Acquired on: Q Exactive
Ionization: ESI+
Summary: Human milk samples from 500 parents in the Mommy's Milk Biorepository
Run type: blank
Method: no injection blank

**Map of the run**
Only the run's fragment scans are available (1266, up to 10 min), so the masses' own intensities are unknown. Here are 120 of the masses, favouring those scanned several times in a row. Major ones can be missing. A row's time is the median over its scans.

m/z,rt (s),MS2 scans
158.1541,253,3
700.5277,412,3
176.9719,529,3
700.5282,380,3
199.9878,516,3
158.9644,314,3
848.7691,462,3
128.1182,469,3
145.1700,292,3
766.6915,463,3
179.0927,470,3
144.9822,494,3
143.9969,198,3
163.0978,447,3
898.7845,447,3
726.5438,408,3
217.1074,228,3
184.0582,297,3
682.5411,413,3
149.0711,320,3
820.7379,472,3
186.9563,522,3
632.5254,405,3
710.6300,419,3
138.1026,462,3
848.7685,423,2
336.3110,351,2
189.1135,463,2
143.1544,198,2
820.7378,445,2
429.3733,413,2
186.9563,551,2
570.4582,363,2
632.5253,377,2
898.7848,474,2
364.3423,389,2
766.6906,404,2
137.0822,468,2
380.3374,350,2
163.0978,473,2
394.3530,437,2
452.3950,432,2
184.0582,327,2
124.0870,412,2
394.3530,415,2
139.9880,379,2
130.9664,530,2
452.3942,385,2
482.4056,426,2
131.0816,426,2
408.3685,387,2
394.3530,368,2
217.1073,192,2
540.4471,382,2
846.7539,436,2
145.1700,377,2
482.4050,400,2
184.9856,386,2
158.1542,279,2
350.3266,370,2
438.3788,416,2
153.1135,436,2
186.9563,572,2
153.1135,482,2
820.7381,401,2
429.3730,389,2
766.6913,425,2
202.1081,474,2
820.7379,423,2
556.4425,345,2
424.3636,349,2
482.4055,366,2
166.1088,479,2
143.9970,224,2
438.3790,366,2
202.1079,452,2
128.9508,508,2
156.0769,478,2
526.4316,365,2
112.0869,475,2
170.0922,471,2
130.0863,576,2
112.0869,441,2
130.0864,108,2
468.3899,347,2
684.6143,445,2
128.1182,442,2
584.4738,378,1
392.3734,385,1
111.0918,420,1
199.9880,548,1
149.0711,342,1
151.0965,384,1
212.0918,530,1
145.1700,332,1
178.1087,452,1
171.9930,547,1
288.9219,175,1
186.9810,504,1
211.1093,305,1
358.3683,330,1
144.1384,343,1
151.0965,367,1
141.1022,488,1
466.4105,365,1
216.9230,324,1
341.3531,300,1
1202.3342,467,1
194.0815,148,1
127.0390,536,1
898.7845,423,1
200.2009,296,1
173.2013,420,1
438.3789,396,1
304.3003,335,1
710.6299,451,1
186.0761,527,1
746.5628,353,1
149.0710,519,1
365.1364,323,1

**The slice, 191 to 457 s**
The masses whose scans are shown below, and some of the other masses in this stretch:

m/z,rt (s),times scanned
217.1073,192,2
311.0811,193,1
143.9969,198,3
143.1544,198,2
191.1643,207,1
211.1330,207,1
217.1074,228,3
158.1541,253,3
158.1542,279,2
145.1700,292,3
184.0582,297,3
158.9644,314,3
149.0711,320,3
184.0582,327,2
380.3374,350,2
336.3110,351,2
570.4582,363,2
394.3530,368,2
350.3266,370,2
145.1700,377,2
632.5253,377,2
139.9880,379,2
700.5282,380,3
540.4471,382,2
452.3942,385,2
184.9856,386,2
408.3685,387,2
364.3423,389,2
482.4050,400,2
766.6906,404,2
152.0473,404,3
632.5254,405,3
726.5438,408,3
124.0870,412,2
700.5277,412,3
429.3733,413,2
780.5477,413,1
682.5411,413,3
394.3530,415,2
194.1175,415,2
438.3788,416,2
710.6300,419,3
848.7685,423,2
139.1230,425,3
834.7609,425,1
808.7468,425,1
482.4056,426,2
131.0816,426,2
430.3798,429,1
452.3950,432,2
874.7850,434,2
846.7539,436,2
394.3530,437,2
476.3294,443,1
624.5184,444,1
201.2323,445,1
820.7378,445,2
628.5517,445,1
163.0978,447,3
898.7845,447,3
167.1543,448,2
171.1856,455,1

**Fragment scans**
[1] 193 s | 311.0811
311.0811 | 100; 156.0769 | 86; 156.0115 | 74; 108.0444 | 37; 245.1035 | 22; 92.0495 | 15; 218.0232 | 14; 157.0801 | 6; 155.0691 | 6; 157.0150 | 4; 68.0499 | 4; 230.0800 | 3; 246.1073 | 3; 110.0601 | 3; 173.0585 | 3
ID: Fragment formulas: 156.0769 C6H10N3O2+, 156.0115 C6H6NO2S+, 108.0444 C6H6NO+. Level 2: Sulfadimethoxine | C12H14N4O4S | [M+H]+ | COc1cc(NS(=O)(=O)c2ccc(N)cc2)nc(OC)n1

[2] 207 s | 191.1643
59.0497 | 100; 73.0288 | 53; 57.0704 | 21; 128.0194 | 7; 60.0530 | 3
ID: Fragment formulas: 73.0288 C3H5O2+, 59.0497 C3H7O+, 57.0704 C4H9+. Ion C10H23O3+, likely [M+H]+ of C10H22O3; structure open. Likely class: Organooxygen compounds.
Chance of each structure for C10H22O3 [M+H]+:
1-(1-butoxypropan-2-yloxy)propan-2-ol, CCCCOCC(C)OCC(C)O (0.22)
2-(2-butoxypropoxy)propan-1-ol, CCCCOC(C)COC(C)CO (0.06)
3-(3-butoxypropoxy)propan-1-ol, CCCCOCCCOCCCO (in silico) (0.04)
other (0.68)

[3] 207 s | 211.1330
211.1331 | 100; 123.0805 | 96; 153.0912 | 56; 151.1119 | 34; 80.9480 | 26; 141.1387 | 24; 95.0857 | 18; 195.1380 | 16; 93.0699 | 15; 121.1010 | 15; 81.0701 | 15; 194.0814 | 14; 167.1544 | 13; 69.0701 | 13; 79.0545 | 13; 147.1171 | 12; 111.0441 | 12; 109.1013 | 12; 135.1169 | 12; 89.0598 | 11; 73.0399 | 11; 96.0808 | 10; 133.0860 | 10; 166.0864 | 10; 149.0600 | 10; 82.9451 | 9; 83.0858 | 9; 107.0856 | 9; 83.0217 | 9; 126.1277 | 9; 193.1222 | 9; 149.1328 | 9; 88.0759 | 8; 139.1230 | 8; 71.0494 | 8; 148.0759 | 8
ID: Fragments: 153.0912 C9H13O2+, 151.1119 C10H15O+, 123.0805 C8H11O+. Composition C12H19O3+; not identified further.

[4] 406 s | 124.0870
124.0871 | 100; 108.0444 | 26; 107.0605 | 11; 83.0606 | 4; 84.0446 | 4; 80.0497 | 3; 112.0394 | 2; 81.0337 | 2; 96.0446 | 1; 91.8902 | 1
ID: Fragment formulas: 107.0605 C6H7N2+, 83.0606 C4H7N2+. Ion C6H10N3+, likely [M+H]+ of C6H9N3; structure open.

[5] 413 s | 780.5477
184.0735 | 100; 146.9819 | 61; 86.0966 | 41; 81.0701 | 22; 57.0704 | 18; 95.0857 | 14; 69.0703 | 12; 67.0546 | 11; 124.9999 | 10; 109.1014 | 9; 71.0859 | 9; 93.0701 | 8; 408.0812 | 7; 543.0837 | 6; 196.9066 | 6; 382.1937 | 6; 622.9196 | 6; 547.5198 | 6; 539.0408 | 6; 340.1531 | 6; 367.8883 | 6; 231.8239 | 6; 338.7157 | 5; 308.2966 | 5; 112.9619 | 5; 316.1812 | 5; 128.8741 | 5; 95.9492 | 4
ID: Small ions: 95.0857 C7H11+, 86.0966 C5H12N+, 81.0701 C6H9+, 69.0703 C5H9+, 57.0704 C4H9+.

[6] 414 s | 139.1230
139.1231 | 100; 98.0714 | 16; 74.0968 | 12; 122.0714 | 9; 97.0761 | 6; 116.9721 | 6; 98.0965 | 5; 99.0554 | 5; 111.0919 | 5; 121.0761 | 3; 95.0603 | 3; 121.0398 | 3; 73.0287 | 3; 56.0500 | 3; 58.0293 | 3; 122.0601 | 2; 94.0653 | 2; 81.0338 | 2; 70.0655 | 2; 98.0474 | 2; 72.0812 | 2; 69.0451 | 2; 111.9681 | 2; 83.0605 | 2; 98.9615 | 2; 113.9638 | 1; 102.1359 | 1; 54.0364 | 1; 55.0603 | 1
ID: Best ion formula, uncertain: C8H15N2+. A better scan would help confirm this.

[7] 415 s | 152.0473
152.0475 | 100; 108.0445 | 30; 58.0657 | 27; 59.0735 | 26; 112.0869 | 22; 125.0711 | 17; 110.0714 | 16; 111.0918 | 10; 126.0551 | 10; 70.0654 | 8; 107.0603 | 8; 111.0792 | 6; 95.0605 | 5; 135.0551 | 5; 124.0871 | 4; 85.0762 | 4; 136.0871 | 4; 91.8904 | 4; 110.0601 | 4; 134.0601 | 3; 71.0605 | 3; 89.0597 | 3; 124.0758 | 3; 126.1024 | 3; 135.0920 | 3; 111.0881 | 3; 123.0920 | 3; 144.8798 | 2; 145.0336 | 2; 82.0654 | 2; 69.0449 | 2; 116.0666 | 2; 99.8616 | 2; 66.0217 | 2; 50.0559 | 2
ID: Best ion formula, uncertain: C6H11KNO+. Another ion of the same compound would help confirm this.

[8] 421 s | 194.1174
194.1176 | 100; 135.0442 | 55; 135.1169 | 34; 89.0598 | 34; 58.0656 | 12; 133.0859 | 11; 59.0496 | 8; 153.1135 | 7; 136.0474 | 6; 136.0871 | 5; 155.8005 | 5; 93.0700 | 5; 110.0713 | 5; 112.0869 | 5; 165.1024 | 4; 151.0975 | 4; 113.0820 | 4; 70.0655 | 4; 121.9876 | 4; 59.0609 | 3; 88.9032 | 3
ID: Composition C11H16NO2+; not identified further. A better scan would help confirm this.
Chance of each structure:
(3-carboxyphenyl)methyl-trimethylazanium, C[N+](C)(C)Cc1cccc(C(=O)O)c1 as [M]+ (0.20)
(4-carboxyphenyl)methyl-trimethylazanium, C[N+](C)(C)Cc1ccc(C(=O)O)cc1 as [M]+ (0.15)
1,3-Benzodioxolylbutanamine, CCC(N)Cc1ccc2c(c1)OCO2 as [M+H]+ (0.10)
other (0.55)

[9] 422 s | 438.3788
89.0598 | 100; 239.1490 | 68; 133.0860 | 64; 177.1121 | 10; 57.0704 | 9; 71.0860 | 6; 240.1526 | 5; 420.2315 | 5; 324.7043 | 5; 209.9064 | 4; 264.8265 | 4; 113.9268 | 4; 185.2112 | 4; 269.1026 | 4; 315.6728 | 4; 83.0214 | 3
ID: Fragment formulas: 239.1490 C10H23O6+, 57.0704 C4H9+. Ion C23H52NO6+, likely [M+NH4]+ of C23H48O6; structure open. Likely class: Organooxygen compounds.
Chance of each structure for C23H48O6 [M+NH4]+:
2-[2-[2-[2-(2-tridecoxyethoxy)ethoxy]ethoxy]ethoxy]ethanol, CCCCCCCCCCCCCOCCOCCOCCOCCOCCO (0.13)
CCCCCCCCCCCC(C)OCCOCCOCCOCCOCCO (in silico) (0.08)
CCCCCCCC(CCCCC)OCCOCCOCCOCCOCCO (0.03)
other (0.76)

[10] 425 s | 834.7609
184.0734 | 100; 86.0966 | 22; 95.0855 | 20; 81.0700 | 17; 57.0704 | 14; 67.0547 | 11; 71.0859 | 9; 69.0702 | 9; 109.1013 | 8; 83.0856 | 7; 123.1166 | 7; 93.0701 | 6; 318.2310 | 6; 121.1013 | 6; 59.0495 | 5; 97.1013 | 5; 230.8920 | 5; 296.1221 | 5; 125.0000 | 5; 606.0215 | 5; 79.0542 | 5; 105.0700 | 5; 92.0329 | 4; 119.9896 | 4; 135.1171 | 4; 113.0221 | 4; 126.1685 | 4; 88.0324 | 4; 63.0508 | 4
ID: Small ions: 95.0855 C7H11+, 86.0966 C5H12N+, 81.0700 C6H9+, 67.0547 C5H7+, 57.0704 C4H9+.

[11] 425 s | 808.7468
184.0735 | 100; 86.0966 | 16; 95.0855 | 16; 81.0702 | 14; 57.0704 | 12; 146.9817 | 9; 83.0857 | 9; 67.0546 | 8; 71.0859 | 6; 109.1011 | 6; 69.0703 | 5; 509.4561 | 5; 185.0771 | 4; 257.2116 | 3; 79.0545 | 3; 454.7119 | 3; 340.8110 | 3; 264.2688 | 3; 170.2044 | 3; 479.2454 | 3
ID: Small ions: 95.0855 C7H11+, 86.0966 C5H12N+, 83.0857 C6H11+, 81.0702 C6H9+, 57.0704 C4H9+.

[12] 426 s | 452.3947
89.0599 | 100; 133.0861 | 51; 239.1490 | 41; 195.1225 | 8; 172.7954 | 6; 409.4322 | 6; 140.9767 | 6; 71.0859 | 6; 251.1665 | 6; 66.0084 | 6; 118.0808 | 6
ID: Fragments: 239.1490 C10H23O6+, 195.1225 C8H19O5+, 71.0859 C5H11+. Likely CCCCCCCCCCCCCCOCCOCCOCCOCCOCCO or a close isomer (C24H50O6, [M+NH4]+). Likely class: Organooxygen compounds.

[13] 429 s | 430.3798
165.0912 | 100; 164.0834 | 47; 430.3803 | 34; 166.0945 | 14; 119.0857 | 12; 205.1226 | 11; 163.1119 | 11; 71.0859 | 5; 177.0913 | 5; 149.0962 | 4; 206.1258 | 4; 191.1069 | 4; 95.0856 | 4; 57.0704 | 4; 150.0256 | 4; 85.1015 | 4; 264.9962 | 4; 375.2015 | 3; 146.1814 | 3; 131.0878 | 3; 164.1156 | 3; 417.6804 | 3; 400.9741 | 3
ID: Small ions: 165.0912 C10H13O2+, 163.1119 C11H15O+, 119.0857 C9H11+, 71.0859 C5H11+.

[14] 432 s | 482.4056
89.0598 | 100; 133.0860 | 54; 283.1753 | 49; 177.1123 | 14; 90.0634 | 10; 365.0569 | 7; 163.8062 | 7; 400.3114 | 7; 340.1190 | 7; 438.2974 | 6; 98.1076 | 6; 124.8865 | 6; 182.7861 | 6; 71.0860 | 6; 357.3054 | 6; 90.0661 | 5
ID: Fragments: 283.1753 C12H27O7+, 71.0860 C5H11+. Ion C25H56NO7+, likely [M+NH4]+ of C25H52O7; structure open.
Chance of each structure for C25H52O7 [M+NH4]+:
CCCCCCCCCCCCCOCCOCCOCCOCCOCCOCCO (0.28)
CCCCCCCCCCCC(C)OCCOCCOCCOCCOCCOCCO (in silico) (0.06)
other (0.66)

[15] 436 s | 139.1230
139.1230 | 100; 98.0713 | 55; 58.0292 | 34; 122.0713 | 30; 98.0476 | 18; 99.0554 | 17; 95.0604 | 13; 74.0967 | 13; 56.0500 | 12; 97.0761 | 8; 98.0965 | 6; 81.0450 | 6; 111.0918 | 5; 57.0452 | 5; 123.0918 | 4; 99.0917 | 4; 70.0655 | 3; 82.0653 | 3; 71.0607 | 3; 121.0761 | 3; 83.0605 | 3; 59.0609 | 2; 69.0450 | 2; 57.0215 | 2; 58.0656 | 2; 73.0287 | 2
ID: Best ion formula, uncertain: C8H15N2+. A better scan would help confirm this. Much of the strong signal is not assigned to this ion.

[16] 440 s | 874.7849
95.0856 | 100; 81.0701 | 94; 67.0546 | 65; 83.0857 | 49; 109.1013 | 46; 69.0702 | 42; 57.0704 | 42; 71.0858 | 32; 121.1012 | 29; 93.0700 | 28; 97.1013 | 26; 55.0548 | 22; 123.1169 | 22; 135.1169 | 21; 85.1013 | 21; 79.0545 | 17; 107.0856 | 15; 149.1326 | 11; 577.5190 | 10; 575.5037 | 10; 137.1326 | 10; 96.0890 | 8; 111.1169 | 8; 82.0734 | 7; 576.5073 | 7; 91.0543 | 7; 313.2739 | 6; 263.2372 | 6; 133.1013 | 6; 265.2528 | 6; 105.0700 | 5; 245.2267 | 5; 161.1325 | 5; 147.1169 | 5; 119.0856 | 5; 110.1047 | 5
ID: Fragments: 95.0856 C7H11+, 83.0857 C6H11+, 81.0701 C6H9+, 67.0546 C5H7+. Best ion formula, uncertain: C55H104NO6+.

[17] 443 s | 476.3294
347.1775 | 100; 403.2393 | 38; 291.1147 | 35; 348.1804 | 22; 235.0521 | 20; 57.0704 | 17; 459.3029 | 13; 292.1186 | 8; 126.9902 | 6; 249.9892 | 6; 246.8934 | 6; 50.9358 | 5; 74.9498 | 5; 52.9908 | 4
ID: Fragment formulas: 459.3029 C28H44O3P+, 403.2393 C24H36O3P+, 347.1775 C20H28O3P+, 291.1147 C16H20O3P+, 235.0521 C12H12O3P+, 57.0704 C4H9+. Tentatively bis(2,4-ditert-butylphenyl) hydrogen phosphite, CC(C)(C)c1ccc(OP(O)Oc2ccc(C(C)(C)C)cc2C(C)(C)C)c(C(C)(C)C)c1 (C28H43O3P, [M+NH4]+).
Chance of each structure for C28H43O3P [M+NH4]+:
bis(2,4-ditert-butylphenyl) hydrogen phosphite, CC(C)(C)c1ccc(OP(O)Oc2ccc(C(C)(C)C)cc2C(C)(C)C)c(C(C)(C)C)c1 (0.58)
other (0.42)

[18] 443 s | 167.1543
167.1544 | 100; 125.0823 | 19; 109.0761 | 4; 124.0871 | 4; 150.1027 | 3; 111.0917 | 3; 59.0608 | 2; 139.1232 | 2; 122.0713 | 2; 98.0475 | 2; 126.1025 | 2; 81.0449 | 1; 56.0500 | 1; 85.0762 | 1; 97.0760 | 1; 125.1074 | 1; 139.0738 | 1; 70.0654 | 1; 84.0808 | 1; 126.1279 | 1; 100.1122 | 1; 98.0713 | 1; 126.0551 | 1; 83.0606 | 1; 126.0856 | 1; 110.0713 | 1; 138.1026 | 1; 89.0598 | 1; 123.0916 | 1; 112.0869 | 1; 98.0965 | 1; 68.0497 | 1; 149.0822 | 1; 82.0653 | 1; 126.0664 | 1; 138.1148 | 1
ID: Best ion formula, uncertain: C10H19N2+. A better scan would help confirm this.

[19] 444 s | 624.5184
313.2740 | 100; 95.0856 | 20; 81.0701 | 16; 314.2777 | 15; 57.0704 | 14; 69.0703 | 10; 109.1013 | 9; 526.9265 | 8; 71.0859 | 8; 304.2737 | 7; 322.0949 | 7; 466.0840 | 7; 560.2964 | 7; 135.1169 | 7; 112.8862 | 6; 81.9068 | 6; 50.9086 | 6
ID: Assigned product ions: 313.2740 C19H37O3+, 109.1013 C8H13+, 95.0856 C7H11+, 81.0701 C6H9+, 69.0703 C5H9+, 57.0704 C4H9+. Best ion formula, uncertain: C37H70NO6+.

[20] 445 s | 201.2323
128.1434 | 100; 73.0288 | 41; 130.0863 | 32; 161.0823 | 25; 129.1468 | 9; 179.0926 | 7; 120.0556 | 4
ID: Best ion formula, uncertain: C12H29N2+. This spectrum alone may not be enough to confirm it.
Chance of each structure for C12H28N2 [M+H]+:
N,N,N',N'-tetraethylbutane-1,4-diamine, CCN(CC)CCCCN(CC)CC (0.29)
other (0.71)

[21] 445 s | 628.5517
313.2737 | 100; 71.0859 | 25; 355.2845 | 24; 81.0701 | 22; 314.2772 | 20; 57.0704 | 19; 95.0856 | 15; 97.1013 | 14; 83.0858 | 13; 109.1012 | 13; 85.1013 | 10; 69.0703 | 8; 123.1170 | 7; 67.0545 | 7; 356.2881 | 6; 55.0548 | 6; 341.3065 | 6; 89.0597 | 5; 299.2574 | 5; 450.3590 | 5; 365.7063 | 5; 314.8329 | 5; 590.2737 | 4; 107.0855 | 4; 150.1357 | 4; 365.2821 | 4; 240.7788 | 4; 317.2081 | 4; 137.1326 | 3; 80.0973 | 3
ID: Fragment formulas: 355.2845 C21H39O4+, 313.2737 C19H37O3+, 95.0856 C7H11+, 81.0701 C6H9+, 71.0859 C5H11+, 57.0704 C4H9+. Ion C37H74NO6+, likely [M+NH4]+ of C37H70O6; structure open. Likely class: Glycerolipids.

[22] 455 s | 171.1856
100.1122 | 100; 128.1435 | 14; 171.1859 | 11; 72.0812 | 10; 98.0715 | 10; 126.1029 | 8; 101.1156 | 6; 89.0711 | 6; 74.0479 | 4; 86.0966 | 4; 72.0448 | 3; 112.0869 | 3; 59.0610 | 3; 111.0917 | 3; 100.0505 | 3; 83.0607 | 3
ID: Assigned product ions: 128.1435 C8H18N+, 100.1122 C6H14N+. Ion C10H23N2+, likely [M+H]+ of C10H22N2; structure open.

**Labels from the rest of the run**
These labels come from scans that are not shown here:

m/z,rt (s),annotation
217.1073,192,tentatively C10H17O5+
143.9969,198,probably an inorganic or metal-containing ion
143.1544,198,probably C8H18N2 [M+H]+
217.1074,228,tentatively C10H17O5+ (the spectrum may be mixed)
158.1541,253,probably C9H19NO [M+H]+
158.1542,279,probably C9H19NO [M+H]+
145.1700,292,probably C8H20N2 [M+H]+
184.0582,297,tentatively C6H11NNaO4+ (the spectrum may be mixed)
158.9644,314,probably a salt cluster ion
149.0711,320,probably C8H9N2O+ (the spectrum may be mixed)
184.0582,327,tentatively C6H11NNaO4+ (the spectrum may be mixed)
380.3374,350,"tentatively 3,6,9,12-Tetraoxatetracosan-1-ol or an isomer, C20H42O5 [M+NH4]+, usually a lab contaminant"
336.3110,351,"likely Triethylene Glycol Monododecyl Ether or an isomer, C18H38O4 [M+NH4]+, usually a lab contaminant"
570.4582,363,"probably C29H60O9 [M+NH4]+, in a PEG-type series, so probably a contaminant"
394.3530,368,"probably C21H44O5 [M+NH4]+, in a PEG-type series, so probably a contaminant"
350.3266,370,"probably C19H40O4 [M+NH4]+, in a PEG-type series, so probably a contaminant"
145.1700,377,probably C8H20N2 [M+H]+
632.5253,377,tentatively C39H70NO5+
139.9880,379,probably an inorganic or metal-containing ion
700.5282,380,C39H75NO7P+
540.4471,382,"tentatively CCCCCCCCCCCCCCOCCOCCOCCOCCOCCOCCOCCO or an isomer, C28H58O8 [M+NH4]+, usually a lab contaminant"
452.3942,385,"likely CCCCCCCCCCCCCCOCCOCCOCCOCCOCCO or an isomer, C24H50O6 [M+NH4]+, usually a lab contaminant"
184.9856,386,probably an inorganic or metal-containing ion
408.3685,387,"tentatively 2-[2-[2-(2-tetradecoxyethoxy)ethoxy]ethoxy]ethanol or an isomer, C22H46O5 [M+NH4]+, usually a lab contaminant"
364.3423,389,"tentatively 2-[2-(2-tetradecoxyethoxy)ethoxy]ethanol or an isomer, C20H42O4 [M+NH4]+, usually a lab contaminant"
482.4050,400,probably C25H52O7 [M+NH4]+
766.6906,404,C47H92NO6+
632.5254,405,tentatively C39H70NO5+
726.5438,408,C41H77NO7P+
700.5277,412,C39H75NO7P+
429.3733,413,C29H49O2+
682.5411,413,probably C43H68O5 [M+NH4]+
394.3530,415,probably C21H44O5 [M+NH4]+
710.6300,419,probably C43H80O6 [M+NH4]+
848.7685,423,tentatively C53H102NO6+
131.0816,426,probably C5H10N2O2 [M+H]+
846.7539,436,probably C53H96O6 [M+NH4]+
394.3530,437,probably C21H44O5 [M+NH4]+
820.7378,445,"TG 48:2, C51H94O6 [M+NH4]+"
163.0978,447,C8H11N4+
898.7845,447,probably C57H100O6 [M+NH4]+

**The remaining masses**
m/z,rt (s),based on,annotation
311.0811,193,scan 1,"putatively Sulfadimethoxine, C12H14N4O4S [M+H]+, often an added standard"
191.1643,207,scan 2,probably C10H22O3 [M+H]+
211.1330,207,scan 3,C12H19O3+
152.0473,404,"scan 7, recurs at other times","tentatively C6H11KNO+ (perhaps background, or a peak's tail)"
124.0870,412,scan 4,probably C6H9N3 [M+H]+
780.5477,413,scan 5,no label
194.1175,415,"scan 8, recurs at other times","probably C11H16NO2+ (perhaps background, or a peak's tail)"
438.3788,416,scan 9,probably C23H48O6 [M+NH4]+
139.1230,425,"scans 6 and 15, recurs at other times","tentatively C8H15N2+ (perhaps background, or a peak's tail)"
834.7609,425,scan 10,no label
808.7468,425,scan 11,no label
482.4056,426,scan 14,probably C25H52O7 [M+NH4]+
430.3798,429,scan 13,no label
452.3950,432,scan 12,"likely CCCCCCCCCCCCCCOCCOCCOCCOCCOCCO or an isomer, C24H50O6 [M+NH4]+, usually a lab contaminant"
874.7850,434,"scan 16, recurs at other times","tentatively C55H104NO6+ (perhaps background, or a peak's tail)"
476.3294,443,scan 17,"tentatively bis(2,4-ditert-butylphenyl) hydrogen phosphite, C28H43O3P [M+NH4]+, usually a lab contaminant"
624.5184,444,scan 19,tentatively C37H70NO6+
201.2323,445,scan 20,tentatively C12H29N2+
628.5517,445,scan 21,probably C37H70O6 [M+NH4]+
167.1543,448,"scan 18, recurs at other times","tentatively C10H19N2+ (perhaps background, or a peak's tail)"
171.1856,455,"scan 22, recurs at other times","probably C10H22N2 [M+H]+ (perhaps background, or a peak's tail)"